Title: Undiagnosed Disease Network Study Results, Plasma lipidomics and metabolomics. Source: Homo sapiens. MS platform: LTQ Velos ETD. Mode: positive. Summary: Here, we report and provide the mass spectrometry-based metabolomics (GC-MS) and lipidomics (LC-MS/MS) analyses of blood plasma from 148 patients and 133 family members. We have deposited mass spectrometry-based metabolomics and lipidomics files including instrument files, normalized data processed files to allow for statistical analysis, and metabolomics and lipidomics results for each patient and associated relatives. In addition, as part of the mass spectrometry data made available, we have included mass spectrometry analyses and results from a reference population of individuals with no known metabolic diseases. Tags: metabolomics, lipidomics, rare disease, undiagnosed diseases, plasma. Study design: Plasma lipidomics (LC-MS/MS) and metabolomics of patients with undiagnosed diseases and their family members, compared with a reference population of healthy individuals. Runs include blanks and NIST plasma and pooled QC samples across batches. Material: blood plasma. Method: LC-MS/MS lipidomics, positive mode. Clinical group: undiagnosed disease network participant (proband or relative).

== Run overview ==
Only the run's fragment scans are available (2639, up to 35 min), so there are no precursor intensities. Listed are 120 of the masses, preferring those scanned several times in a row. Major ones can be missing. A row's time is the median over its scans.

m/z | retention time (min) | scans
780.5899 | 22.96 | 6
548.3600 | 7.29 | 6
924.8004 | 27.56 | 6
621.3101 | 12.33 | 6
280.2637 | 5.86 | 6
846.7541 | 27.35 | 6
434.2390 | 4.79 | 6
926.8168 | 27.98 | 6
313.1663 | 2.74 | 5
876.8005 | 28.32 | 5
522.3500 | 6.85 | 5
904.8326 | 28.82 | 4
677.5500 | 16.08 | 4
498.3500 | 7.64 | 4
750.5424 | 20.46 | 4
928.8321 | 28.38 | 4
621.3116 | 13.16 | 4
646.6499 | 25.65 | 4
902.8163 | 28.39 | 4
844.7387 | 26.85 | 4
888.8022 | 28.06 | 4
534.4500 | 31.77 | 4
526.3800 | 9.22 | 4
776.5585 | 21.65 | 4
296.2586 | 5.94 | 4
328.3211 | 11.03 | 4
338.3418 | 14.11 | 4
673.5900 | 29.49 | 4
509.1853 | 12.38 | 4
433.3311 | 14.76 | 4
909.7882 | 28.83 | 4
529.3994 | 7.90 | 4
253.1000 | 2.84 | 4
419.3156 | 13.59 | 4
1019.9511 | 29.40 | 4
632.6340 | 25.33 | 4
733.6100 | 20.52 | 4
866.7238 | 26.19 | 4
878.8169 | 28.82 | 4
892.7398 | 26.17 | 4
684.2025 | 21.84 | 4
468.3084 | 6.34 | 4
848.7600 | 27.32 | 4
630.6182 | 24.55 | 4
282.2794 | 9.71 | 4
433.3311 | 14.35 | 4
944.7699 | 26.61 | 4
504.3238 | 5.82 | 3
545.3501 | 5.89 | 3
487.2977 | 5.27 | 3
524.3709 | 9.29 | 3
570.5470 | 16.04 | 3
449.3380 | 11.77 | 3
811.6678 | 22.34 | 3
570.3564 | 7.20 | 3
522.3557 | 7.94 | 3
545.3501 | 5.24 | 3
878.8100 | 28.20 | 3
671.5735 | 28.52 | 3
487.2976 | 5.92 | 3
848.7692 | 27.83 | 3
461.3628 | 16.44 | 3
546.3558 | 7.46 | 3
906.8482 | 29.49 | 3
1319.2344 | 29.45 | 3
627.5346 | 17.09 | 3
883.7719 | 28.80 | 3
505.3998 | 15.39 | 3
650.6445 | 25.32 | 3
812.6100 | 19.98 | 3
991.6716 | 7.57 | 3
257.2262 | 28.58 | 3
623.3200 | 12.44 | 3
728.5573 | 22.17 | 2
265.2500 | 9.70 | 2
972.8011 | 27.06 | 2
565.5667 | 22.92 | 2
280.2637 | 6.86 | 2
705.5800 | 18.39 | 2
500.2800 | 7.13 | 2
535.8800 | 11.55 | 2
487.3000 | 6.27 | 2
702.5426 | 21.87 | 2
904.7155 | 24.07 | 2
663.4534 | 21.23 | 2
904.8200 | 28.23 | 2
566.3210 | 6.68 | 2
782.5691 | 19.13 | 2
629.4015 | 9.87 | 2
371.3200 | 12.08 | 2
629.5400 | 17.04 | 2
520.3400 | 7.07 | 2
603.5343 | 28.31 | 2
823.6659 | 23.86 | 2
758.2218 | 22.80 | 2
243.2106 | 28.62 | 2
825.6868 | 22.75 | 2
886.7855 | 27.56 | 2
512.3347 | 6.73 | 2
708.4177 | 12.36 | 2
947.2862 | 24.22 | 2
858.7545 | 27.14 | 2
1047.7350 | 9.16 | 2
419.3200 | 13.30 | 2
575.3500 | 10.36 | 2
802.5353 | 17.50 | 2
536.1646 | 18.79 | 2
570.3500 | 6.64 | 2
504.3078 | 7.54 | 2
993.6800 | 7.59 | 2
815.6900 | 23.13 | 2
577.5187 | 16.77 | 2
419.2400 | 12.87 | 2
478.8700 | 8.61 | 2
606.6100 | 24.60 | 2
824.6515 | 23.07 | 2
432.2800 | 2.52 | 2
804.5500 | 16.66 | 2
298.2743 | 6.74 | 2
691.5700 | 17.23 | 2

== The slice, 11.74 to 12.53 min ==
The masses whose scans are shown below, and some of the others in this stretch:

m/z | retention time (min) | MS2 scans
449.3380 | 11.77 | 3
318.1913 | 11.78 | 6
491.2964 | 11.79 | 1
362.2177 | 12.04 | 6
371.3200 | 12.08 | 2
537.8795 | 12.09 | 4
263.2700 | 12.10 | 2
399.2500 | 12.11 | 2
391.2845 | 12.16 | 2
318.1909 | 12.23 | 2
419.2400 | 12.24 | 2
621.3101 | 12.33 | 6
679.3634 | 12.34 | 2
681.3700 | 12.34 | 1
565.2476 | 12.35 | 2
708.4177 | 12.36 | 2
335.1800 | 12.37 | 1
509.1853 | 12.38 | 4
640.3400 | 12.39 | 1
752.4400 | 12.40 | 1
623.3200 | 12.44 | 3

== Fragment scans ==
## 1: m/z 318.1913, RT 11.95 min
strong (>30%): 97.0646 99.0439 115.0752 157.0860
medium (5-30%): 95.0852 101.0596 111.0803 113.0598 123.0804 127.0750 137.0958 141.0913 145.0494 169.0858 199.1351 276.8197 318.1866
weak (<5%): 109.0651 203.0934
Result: Ion C15H28NO6+, likely [M+NH4]+ of C15H24O6; structure open.
Ranked candidates for C15H24O6 [M+NH4]+:
  CC=COC1C(C2COC(C)(C)O2)OC2OC(C)(C)OC21 11%
  none of these 89%
Peaks:
  m/z 169.0858 C9H13O3+
  m/z 157.0860 C8H13O3+
  m/z 145.0494 C6H9O4+
  m/z 141.0913 C8H13O2+
  m/z 137.0958 C9H13O+
  m/z 127.0750 C7H11O2+
  m/z 123.0804 C8H11O+
  m/z 115.0752 C6H11O2+
  m/z 113.0598 C6H9O2+
  m/z 111.0803 C7H11O+
  m/z 109.0651 C7H9O+
  m/z 101.0596 C5H9O2+
  m/z 99.0439 C5H7O2+
  m/z 97.0646 C6H9O+
  m/z 95.0852 C7H11+

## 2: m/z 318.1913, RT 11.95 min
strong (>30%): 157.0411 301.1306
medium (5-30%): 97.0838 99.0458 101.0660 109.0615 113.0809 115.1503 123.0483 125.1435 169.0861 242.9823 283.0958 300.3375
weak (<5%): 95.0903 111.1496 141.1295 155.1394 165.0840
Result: Ion formula C15H28NO6+; adduct and structure open. A better scan would help confirm this. Much of the strong signal is not assigned to this ion.

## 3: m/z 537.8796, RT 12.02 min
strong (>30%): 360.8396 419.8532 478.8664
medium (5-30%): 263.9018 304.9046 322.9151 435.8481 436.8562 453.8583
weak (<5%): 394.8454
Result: Reads as inorganic or metal-containing ion.

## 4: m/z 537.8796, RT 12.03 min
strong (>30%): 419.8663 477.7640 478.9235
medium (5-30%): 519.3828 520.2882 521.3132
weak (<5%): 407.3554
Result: Reads as inorganic or metal-containing ion. A better scan would help confirm this.

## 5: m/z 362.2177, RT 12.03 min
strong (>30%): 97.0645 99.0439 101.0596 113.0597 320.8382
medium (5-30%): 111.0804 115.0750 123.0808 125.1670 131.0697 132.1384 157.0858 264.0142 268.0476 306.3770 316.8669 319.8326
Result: Ion C17H32NO7+, likely [M+NH4]+ of C17H28O7; structure open.
Peaks:
  m/z 157.0858 C8H13O3+
  m/z 131.0697 C6H11O3+
  m/z 123.0808 C8H11O+
  m/z 115.0750 C6H11O2+
  m/z 113.0597 C6H9O2+
  m/z 111.0804 C7H11O+
  m/z 101.0596 C5H9O2+
  m/z 99.0439 C5H7O2+
  m/z 97.0645 C6H9O+

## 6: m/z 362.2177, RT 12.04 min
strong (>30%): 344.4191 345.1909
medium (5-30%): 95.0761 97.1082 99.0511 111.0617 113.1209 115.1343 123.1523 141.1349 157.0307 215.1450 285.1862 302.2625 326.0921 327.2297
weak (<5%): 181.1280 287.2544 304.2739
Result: Ion C17H32NO7+, likely [M+NH4]+ of C17H28O7; structure open. A better scan would help confirm this.
Peaks:
  m/z 345.1909 C17H29O7+ (NH3 lost)

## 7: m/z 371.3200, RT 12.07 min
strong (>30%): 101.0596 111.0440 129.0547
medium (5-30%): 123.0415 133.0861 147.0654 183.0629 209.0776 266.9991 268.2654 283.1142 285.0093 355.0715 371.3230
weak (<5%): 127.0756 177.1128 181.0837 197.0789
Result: Reads as siloxane background ion. A better scan would help confirm this.

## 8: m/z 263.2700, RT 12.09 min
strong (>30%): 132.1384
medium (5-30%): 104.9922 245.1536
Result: Tentative composition C14H35N2O2+.
Peaks:
  m/z 132.1384 C7H18NO+

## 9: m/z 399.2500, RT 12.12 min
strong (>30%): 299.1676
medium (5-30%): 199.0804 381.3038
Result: Ion formula C18H40O7P+; adduct and structure open. A better scan would help confirm this. Much of the strong signal is not assigned to this ion.

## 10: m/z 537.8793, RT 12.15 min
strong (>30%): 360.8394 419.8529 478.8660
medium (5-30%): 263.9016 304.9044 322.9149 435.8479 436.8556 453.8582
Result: Reads as inorganic or metal-containing ion.

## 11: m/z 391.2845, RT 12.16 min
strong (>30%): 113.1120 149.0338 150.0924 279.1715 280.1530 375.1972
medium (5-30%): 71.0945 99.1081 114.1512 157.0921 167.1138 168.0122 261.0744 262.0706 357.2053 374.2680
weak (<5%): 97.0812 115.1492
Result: Tentative composition C24H39O4+. A better scan would help confirm this. Much of the strong signal is not assigned to this ion.

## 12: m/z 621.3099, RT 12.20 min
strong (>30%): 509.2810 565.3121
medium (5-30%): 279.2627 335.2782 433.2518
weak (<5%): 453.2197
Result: Ion formula C33H51O7P2+; adduct and structure open. A better scan would help confirm this.

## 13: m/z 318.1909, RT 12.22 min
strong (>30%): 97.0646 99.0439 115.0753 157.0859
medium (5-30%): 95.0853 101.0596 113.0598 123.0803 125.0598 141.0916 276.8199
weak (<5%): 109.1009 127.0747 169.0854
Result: Ion C15H28NO6+, likely [M+NH4]+ of C15H24O6; structure open.
Ranked candidates for C15H24O6 [M+NH4]+:
  CC=COC1C(C2COC(C)(C)O2)OC2OC(C)(C)OC21 11%
  none of these 89%
Peaks:
  m/z 169.0854 C9H13O3+
  m/z 157.0859 C8H13O3+
  m/z 141.0916 C8H13O2+
  m/z 127.0747 C7H11O2+
  m/z 125.0598 C7H9O2+
  m/z 123.0803 C8H11O+
  m/z 115.0753 C6H11O2+
  m/z 113.0598 C6H9O2+
  m/z 109.1009 C8H13+
  m/z 101.0596 C5H9O2+
  m/z 99.0439 C5H7O2+
  m/z 97.0646 C6H9O+
  m/z 95.0853 C7H11+

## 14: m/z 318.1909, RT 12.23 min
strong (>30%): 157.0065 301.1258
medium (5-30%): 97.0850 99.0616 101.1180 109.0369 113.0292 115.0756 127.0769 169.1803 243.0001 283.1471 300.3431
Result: Ion formula C15H28NO6+; adduct and structure open. A better scan would help confirm this. Much of the strong signal is not assigned to this ion.

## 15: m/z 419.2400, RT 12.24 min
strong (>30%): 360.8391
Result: Tentative composition C22H36NaO6+. A better scan would help confirm this. Much of the strong signal is not assigned to this ion.

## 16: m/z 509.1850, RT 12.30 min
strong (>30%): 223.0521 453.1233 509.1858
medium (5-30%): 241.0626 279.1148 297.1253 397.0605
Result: Reads as metal adduct ion.

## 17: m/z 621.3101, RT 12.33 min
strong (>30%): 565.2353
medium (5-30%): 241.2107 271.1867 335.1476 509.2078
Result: Ion formula C33H51O7P2+; adduct and structure open. A better scan would help confirm this. Much of the strong signal is not assigned to this ion.

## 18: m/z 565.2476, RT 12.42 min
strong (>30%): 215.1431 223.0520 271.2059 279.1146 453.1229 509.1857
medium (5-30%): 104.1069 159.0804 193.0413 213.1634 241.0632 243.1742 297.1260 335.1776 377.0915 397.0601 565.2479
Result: Tentative composition C29H43O7P2+.
Peaks:
  m/z 565.2479 precursor
  m/z 509.1857 C25H35O7P2+ (C4H8 lost)
  m/z 453.1229 C21H27O7P2+
  m/z 397.0601 C17H19O7P2+
  m/z 377.0915 C15H23O7P2+
  m/z 335.1776 C19H28O3P+
  m/z 297.1260 C15H22O4P+
  m/z 279.1146 C15H20O3P+
  m/z 271.2059 C19H27O+
  m/z 243.1742 C17H23O+
  m/z 241.0632 C11H14O4P+
  m/z 223.0520 C11H12O3P+
  m/z 215.1431 C15H19O+
  m/z 213.1634 C16H21+
  m/z 159.0804 C11H11O+

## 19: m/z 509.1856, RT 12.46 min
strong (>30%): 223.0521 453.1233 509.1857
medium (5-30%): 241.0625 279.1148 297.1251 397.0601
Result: Reads as metal adduct ion.

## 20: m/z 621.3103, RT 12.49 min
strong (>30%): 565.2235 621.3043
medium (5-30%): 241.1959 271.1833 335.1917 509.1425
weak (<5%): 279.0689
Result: Ion formula C33H51O7P2+; adduct and structure open. A better scan would help confirm this. Much of the strong signal is not assigned to this ion.

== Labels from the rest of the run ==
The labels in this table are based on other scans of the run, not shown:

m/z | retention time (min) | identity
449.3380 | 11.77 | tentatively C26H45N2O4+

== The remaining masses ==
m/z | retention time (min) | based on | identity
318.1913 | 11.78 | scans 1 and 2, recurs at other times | probably C15H24O6 [M+NH4]+ (perhaps background, or a peak's tail)
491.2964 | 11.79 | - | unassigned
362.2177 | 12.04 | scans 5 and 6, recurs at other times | probably C17H28O7 [M+NH4]+ (perhaps background, or a peak's tail)
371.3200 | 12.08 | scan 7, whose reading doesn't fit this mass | unassigned
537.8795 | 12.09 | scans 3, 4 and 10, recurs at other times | probably an inorganic or metal-containing ion (perhaps background, or a peak's tail)
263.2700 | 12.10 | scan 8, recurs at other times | tentatively C14H35N2O2+ (perhaps background, or a peak's tail)
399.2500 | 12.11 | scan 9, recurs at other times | probably C18H40O7P+ (the spectrum may be mixed) (perhaps background, or a peak's tail)
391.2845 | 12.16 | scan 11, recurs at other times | tentatively C24H39O4+ (the spectrum may be mixed) (perhaps background, or a peak's tail)
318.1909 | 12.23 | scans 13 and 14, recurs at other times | probably C15H24O6 [M+NH4]+ (perhaps background, or a peak's tail)
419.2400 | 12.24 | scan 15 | tentatively C22H36NaO6+ (the spectrum may be mixed)
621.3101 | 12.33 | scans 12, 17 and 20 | probably C33H51O7P2+
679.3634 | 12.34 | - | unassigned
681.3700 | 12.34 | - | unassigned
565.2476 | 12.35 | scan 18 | tentatively C29H43O7P2+
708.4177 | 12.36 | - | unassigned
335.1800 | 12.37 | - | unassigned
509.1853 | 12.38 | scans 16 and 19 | probably a metal adduct ion
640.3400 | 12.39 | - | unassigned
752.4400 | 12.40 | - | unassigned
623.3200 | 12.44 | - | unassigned